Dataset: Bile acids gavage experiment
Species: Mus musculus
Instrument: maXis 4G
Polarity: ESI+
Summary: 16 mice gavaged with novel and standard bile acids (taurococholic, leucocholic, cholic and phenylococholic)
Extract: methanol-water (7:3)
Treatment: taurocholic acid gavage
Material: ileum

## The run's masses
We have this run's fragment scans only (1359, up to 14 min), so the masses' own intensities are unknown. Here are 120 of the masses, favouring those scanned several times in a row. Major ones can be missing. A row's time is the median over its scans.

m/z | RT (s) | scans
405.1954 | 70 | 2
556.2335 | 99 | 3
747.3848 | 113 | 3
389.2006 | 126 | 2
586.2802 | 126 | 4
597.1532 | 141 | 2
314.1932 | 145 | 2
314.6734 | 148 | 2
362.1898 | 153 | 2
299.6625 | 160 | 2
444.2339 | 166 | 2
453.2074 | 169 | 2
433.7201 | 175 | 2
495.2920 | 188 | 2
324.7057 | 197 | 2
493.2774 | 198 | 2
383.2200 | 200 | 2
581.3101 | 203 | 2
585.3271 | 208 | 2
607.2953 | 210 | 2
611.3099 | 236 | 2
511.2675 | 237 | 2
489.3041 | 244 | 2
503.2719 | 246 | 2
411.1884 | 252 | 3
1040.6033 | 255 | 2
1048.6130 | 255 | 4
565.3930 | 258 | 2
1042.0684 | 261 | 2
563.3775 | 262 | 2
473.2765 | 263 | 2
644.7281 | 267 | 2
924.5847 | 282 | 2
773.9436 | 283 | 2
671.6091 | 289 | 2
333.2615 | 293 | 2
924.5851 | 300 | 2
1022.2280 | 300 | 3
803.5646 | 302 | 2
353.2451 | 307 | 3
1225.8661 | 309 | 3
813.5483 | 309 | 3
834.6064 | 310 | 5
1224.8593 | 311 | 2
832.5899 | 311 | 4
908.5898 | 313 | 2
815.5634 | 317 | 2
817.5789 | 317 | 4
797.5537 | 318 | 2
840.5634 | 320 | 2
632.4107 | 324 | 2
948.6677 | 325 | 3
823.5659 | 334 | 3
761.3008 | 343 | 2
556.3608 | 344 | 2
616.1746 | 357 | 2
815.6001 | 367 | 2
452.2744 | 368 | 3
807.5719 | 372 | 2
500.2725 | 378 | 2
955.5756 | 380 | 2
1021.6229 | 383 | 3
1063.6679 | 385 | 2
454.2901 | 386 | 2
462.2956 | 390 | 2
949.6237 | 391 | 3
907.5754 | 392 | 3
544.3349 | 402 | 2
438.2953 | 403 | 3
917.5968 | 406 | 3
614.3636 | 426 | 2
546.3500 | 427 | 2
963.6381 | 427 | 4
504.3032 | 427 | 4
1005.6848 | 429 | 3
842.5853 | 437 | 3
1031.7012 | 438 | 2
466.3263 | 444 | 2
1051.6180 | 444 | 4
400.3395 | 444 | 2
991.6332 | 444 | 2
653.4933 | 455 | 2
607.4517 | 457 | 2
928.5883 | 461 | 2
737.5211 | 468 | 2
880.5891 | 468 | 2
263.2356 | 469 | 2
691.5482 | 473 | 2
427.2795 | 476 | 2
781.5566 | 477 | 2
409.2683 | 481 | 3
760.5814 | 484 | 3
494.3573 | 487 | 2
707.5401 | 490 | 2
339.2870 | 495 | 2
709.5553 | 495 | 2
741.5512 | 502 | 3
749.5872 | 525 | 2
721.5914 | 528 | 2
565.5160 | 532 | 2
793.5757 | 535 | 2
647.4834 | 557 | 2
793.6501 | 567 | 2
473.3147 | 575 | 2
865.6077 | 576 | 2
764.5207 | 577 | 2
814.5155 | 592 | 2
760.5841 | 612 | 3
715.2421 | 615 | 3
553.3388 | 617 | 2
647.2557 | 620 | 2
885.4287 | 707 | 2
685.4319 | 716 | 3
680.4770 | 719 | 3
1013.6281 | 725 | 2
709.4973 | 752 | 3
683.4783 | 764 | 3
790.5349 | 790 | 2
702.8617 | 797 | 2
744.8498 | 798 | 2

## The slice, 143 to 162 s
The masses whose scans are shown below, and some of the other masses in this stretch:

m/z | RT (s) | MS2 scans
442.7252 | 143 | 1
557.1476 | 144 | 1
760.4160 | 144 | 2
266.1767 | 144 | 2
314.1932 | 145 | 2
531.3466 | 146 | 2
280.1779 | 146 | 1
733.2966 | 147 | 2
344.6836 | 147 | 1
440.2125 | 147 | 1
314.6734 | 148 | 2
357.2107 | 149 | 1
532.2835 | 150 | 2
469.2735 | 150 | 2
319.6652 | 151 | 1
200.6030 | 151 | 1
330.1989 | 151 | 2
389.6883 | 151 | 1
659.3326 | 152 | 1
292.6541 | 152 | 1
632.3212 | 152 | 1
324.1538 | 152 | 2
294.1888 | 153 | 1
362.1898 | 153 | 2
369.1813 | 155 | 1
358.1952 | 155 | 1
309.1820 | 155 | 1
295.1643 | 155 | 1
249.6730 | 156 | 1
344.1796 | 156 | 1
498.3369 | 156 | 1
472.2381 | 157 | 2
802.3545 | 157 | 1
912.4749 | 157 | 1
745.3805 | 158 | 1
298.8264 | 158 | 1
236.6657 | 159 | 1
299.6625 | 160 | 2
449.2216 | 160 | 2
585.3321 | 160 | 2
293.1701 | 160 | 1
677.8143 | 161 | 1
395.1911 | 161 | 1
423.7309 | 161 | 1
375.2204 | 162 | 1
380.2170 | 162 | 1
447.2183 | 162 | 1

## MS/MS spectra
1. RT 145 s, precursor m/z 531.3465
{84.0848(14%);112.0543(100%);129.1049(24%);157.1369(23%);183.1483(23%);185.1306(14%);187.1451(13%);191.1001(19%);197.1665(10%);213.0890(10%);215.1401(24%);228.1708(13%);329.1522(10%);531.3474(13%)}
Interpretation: No confident formula. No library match.

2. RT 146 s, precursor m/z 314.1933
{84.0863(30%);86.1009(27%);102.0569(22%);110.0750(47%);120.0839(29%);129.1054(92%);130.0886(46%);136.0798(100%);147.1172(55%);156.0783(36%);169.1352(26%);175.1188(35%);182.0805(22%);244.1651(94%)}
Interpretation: Fragments with one fitting formula: 147.1172 C11H15+. No confident formula. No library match.

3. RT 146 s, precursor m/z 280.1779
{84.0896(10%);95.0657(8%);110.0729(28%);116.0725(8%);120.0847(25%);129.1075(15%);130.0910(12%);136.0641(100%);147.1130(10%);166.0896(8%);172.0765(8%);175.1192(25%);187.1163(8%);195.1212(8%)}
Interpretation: Fragments with one fitting formula: 147.1130 C6H15N2O2+. No confident formula. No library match.

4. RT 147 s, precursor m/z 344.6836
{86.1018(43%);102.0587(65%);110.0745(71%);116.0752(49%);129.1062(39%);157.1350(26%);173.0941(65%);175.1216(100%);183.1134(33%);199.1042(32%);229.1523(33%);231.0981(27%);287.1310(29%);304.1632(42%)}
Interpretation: No confident formula. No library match.

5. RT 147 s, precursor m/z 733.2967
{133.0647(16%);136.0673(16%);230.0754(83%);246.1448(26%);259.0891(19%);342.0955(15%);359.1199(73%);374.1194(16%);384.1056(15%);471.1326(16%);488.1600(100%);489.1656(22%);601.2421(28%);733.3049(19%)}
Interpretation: Tentative composition C28H45N8O15+. Estimated probability 0.52.
Peaks:
- 733.3049: C28H45N8O15+ (precursor)
- 601.2421: C19H37N8O14+ (C9H8O lost)
- 342.0955: C14H12N7O4+
- 246.1448: C10H20N3O4+
- 133.0647: C9H9O+

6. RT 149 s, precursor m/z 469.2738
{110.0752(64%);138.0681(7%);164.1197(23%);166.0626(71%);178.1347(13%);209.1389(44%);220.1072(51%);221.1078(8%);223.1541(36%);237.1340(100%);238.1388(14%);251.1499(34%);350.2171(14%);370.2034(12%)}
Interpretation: Ion C21H37N6O6+, likely [M+H]+ of C21H36N6O6; structure open. Estimated probability 0.98. Class: Polypeptides.
Candidates for C21H36N6O6 [M+H]+, with the chance of each:
- CCC(C)C(NC(=O)C(Cc1cnc[nH]1)NC(=O)C(N)C(C)C)C(=O)NC(C(=O)O)C(C)O (in silico): 0.11
- CC(C)CC(NC(=O)C(Cc1cnc[nH]1)NC(=O)C(N)C(C)C)C(=O)NC(C(=O)O)C(C)O (in silico): 0.05
- other: 0.84
Peaks:
- 223.1541: C10H23O5+
- 178.1347: C10H16N3+
- 166.0626: C9H10O3+•
- 164.1197: C11H16O+•

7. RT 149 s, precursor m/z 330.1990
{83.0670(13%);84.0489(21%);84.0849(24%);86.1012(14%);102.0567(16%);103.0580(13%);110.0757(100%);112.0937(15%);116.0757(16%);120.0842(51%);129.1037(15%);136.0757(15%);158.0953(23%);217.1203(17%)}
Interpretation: Tentative composition C15H28N3O5+. A better scan would help confirm this. Much of the strong signal is not assigned to this ion.

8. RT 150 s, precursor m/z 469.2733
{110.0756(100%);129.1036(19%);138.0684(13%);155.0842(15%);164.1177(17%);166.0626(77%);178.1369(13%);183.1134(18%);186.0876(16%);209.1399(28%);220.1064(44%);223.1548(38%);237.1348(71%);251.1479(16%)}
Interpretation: Ion C21H37N6O6+, likely [M+H]+ of C21H36N6O6; structure open. Estimated probability 0.94. Class: Polypeptides.
Candidates for C21H36N6O6 [M+H]+, with the chance of each:
- CCC(C)C(NC(=O)C(Cc1cnc[nH]1)NC(=O)C(N)C(C)C)C(=O)NC(C(=O)O)C(C)O (in silico): 0.11
- CC(C)CC(NC(=O)C(Cc1cnc[nH]1)NC(=O)C(N)C(C)C)C(=O)NC(C(=O)O)C(C)O (in silico): 0.05
- other: 0.84
Peaks:
- 209.1399: C10H17N4O+
- 186.0876: C7H12N3O3+
- 183.1134: C9H15N2O2+
- 166.0626: C9H10O3+•
- 164.1177: C9H14N3+
- 138.0684: C8H10O2+•

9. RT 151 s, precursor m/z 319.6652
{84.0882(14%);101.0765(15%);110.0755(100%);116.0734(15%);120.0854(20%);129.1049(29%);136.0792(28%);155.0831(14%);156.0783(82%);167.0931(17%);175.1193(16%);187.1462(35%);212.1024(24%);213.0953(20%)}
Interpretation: No confident formula. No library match.

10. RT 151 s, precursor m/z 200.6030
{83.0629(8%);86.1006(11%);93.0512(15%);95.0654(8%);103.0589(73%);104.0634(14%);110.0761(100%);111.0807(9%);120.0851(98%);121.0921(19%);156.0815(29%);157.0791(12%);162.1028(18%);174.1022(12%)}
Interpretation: No confident formula. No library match.

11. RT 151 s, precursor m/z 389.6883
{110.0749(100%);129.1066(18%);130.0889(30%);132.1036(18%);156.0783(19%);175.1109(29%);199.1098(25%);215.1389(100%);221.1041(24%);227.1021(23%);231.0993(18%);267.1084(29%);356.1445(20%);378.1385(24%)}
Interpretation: No confident formula. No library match.

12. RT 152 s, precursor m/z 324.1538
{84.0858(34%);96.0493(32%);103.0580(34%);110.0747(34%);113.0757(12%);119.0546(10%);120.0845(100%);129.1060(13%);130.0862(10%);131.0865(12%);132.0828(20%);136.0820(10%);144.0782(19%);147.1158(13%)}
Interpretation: Ion formula C15H22N3O5+; adduct and structure open. A better scan would help confirm this. Much of the strong signal is not assigned to this ion.

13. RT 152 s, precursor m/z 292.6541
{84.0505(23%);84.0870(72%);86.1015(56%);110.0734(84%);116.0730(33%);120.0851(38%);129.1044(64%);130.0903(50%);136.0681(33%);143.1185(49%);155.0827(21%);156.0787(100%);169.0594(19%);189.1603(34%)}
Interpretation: No confident formula. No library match.

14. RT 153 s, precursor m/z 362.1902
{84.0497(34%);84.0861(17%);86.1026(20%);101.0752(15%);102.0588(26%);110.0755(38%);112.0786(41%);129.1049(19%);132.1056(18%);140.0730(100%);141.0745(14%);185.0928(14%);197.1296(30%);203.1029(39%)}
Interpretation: Ion formula C15H28N3O7+; adduct and structure open. A better scan would help confirm this. Much of the strong signal is not assigned to this ion.

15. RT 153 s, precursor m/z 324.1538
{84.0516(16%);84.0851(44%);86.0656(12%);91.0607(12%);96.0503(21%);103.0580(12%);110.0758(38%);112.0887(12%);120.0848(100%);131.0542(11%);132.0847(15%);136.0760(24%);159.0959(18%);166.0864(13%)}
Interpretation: Ion formula C15H22N3O5+; adduct and structure open. A better scan would help confirm this. Much of the strong signal is not assigned to this ion.

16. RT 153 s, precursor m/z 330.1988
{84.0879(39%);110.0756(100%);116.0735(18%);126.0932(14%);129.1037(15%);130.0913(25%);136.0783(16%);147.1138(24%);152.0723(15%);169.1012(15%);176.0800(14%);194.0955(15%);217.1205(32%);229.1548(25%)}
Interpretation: Fragments with one fitting formula: 169.1012 C13H13+. No confident formula. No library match.

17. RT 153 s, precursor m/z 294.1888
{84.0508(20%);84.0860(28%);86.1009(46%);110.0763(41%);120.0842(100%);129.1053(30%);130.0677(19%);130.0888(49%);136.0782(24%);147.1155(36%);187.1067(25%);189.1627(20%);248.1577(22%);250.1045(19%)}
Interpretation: No confident formula. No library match.

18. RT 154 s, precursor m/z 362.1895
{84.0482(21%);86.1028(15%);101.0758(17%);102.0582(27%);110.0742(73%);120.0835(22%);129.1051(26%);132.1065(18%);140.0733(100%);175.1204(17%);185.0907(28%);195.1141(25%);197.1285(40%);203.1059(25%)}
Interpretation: Ion formula C15H28N3O7+; adduct and structure open. A better scan would help confirm this. Much of the strong signal is not assigned to this ion.

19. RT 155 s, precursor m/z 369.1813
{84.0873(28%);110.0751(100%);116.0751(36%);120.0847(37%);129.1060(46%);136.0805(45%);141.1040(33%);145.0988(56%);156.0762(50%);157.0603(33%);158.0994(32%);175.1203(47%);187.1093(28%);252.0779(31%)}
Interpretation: Fragments with one fitting formula: 157.0603 C6H9N2O3+, 156.0762 C6H10N3O2+. No confident formula. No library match.

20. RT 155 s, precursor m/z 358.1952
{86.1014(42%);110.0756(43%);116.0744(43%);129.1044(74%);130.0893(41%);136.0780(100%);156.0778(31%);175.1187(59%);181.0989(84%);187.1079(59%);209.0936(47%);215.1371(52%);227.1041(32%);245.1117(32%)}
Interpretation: Tentative composition C16H28N3O6+. A better scan would help confirm this.

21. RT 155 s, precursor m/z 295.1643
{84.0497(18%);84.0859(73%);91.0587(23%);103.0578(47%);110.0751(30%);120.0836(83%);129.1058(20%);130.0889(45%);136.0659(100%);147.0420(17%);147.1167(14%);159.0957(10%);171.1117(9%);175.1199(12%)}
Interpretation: Tentative composition C15H23N2O4+. A better scan would help confirm this. Much of the strong signal is not assigned to this ion.

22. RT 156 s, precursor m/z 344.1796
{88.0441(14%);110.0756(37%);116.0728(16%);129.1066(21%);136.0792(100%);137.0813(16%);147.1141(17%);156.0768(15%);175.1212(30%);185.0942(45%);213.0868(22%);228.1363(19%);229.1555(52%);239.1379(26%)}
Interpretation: Tentative composition C15H26N3O6+. This ion alone may not settle the call.

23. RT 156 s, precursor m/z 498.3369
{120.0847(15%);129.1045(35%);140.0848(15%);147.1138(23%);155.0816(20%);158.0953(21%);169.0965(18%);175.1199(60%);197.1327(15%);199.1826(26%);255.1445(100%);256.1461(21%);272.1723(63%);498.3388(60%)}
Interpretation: Ion C23H44N7O5+, likely [M+H]+ of C23H43N7O5; structure open. Estimated probability 0.86. Class: Polypeptides.
Candidates for C23H43N7O5 [M+H]+, with the chance of each:
- CCC(C)C(N)C(=O)NC(C(=O)N1CCCC1C(=O)NC(CCCNC(=N)N)C(=O)O)C(C)CC (in silico): 0.05
- CCC(C)C(NC(=O)C(N)CC(C)C)C(=O)N1CCCC1C(=O)NC(CCCNC(=N)N)C(=O)O (in silico): 0.03
- CCC(C)C(N)C(=O)NC(CC(C)C)C(=O)N1CCCC1C(=O)NC(CCCNC(=N)N)C(=O)O (in silico): 0.03
- other: 0.89
Peaks:
- 498.3388: C23H44N7O5+ (precursor)
- 272.1723: C11H22N5O3+
- 255.1445: C11H19N4O3+
- 197.1327: C15H17+
- 175.1199: C6H15N4O2+
- 169.0965: C8H13N2O2+
- 155.0816: C7H11N2O2+
- 147.1138: C6H15N2O2+

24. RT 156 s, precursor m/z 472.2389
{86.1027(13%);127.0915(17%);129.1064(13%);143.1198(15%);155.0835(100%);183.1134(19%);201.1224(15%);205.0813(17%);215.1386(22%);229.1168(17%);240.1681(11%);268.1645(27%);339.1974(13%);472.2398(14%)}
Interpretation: No confident formula. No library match.

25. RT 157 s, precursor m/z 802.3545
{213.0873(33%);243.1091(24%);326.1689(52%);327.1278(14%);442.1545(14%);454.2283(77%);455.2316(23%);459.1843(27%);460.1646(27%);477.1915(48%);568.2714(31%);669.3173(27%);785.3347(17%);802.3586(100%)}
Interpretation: Losses from the precursor: NH3 to 785.3347. No confident formula. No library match.

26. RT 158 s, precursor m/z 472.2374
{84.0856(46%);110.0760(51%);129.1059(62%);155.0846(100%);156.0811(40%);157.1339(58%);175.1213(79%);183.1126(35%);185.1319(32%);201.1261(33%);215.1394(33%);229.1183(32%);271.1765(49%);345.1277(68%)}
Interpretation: Fragments with one fitting formula: 157.1339 C8H17N2O+, 156.0811 C11H10N+. No confident formula. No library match.

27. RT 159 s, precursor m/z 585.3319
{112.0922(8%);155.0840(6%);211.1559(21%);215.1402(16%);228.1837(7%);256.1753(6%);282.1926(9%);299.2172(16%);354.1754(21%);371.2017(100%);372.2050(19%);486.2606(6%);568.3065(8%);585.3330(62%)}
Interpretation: Ion C25H45N8O8+, likely [M+H]+ of C25H44N8O8; structure open. Estimated probability 0.96. Class: Polypeptides.
Candidates for C25H44N8O8 [M+H]+, with the chance of each:
- CC(C)C(NC(=O)C1CCCN1C(=O)C(CC(=O)O)NC(=O)C(NC(=O)C(N)CCCNC(=N)N)C(C)C)C(=O)O (in silico): 0.17
- other: 0.83
Peaks:
- 585.3330: C25H45N8O8+ (precursor)
- 568.3065: C25H42N7O8+ (NH3 lost)
- 215.1402: C10H19N2O3+
- 211.1559: C10H19N4O+

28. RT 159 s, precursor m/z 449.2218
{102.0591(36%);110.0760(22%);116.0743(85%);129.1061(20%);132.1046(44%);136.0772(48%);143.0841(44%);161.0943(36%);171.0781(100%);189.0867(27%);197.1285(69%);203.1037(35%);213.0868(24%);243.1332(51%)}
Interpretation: No confident formula. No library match.

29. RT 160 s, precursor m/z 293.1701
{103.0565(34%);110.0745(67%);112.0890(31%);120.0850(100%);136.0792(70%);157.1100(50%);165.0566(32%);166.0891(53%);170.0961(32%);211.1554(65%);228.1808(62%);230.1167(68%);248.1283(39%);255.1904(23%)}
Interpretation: No confident formula. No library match.

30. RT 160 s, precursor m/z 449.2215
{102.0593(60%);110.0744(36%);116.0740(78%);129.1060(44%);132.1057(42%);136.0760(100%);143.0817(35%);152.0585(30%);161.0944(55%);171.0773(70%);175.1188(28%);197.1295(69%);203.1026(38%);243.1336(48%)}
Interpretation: Tentative composition C18H33N4O9+. Estimated probability 0.51.
Peaks:
- 243.1336: C11H19N2O4+
- 203.1026: C8H15N2O4+
- 197.1295: C10H17N2O2+
- 175.1188: C6H15N4O2+
- 171.0773: C7H11N2O3+
- 161.0944: C9H11N3+•
- 152.0585: C7H8N2O2+•
- 143.0817: C6H11N2O2+
- 136.0760: C8H10NO+

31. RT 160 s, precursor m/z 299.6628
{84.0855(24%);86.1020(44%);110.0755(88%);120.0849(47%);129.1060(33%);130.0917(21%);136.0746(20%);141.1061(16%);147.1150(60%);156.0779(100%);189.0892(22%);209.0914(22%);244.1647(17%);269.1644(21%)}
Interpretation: No confident formula. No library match.

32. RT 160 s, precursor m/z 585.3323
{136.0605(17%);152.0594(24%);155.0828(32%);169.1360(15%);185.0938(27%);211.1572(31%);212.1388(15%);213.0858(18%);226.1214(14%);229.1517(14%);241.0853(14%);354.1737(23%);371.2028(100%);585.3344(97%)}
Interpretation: Ion C25H45N8O8+, likely [M+H]+ of C25H44N8O8; structure open. Estimated probability 0.91. Class: Polypeptides. A better scan would help confirm this.
Candidates for C25H44N8O8 [M+H]+, with the chance of each:
- CC(C)C(NC(=O)C1CCCN1C(=O)C(CC(=O)O)NC(=O)C(NC(=O)C(N)CCCNC(=N)N)C(C)C)C(=O)O (in silico): 0.15
- other: 0.85
Peaks:
- 585.3344: C25H45N8O8+ (precursor)
- 371.2028: C15H27N6O5+
- 354.1737: C10H24N7O7+
- 241.0853: C15H13O3+
- 213.0858: C7H11N5O3+•
- 212.1388: C10H18N3O2+
- 136.0605: C4H10NO4+

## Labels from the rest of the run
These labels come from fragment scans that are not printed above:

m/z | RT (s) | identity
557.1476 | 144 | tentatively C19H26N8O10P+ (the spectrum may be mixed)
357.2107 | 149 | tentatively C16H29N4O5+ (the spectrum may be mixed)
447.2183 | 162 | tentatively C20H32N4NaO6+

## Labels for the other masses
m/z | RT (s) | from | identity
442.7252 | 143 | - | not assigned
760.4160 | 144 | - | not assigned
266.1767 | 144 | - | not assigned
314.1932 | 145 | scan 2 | not assigned
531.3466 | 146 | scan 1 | not assigned
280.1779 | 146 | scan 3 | not assigned
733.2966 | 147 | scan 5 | tentatively C28H45N8O15+
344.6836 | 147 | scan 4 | not assigned
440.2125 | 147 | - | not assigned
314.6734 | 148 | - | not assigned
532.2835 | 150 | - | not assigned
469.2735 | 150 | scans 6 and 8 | probably C21H36N6O6 [M+H]+
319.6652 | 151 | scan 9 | not assigned
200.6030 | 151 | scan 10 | not assigned
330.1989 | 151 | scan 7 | tentatively C15H28N3O5+ (the spectrum may be mixed)
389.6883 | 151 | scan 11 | not assigned
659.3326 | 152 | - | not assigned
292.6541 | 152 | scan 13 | not assigned
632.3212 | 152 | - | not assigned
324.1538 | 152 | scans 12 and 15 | probably C15H22N3O5+ (the spectrum may be mixed)
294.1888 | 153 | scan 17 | not assigned
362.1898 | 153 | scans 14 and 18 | probably C15H28N3O7+ (the spectrum may be mixed)
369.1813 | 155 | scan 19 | not assigned
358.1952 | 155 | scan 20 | tentatively C16H28N3O6+
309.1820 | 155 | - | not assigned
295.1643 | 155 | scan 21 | tentatively C15H23N2O4+ (the spectrum may be mixed)
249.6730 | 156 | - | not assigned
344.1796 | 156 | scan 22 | tentatively C15H26N3O6+
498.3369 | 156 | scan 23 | probably C23H43N7O5 [M+H]+
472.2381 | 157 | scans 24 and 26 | not assigned
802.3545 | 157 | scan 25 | not assigned
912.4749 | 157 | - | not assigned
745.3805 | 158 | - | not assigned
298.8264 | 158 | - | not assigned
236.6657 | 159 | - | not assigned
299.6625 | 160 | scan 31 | not assigned
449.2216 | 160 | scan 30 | tentatively C18H33N4O9+
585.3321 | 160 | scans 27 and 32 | probably C25H44N8O8 [M+H]+
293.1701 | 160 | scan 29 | not assigned
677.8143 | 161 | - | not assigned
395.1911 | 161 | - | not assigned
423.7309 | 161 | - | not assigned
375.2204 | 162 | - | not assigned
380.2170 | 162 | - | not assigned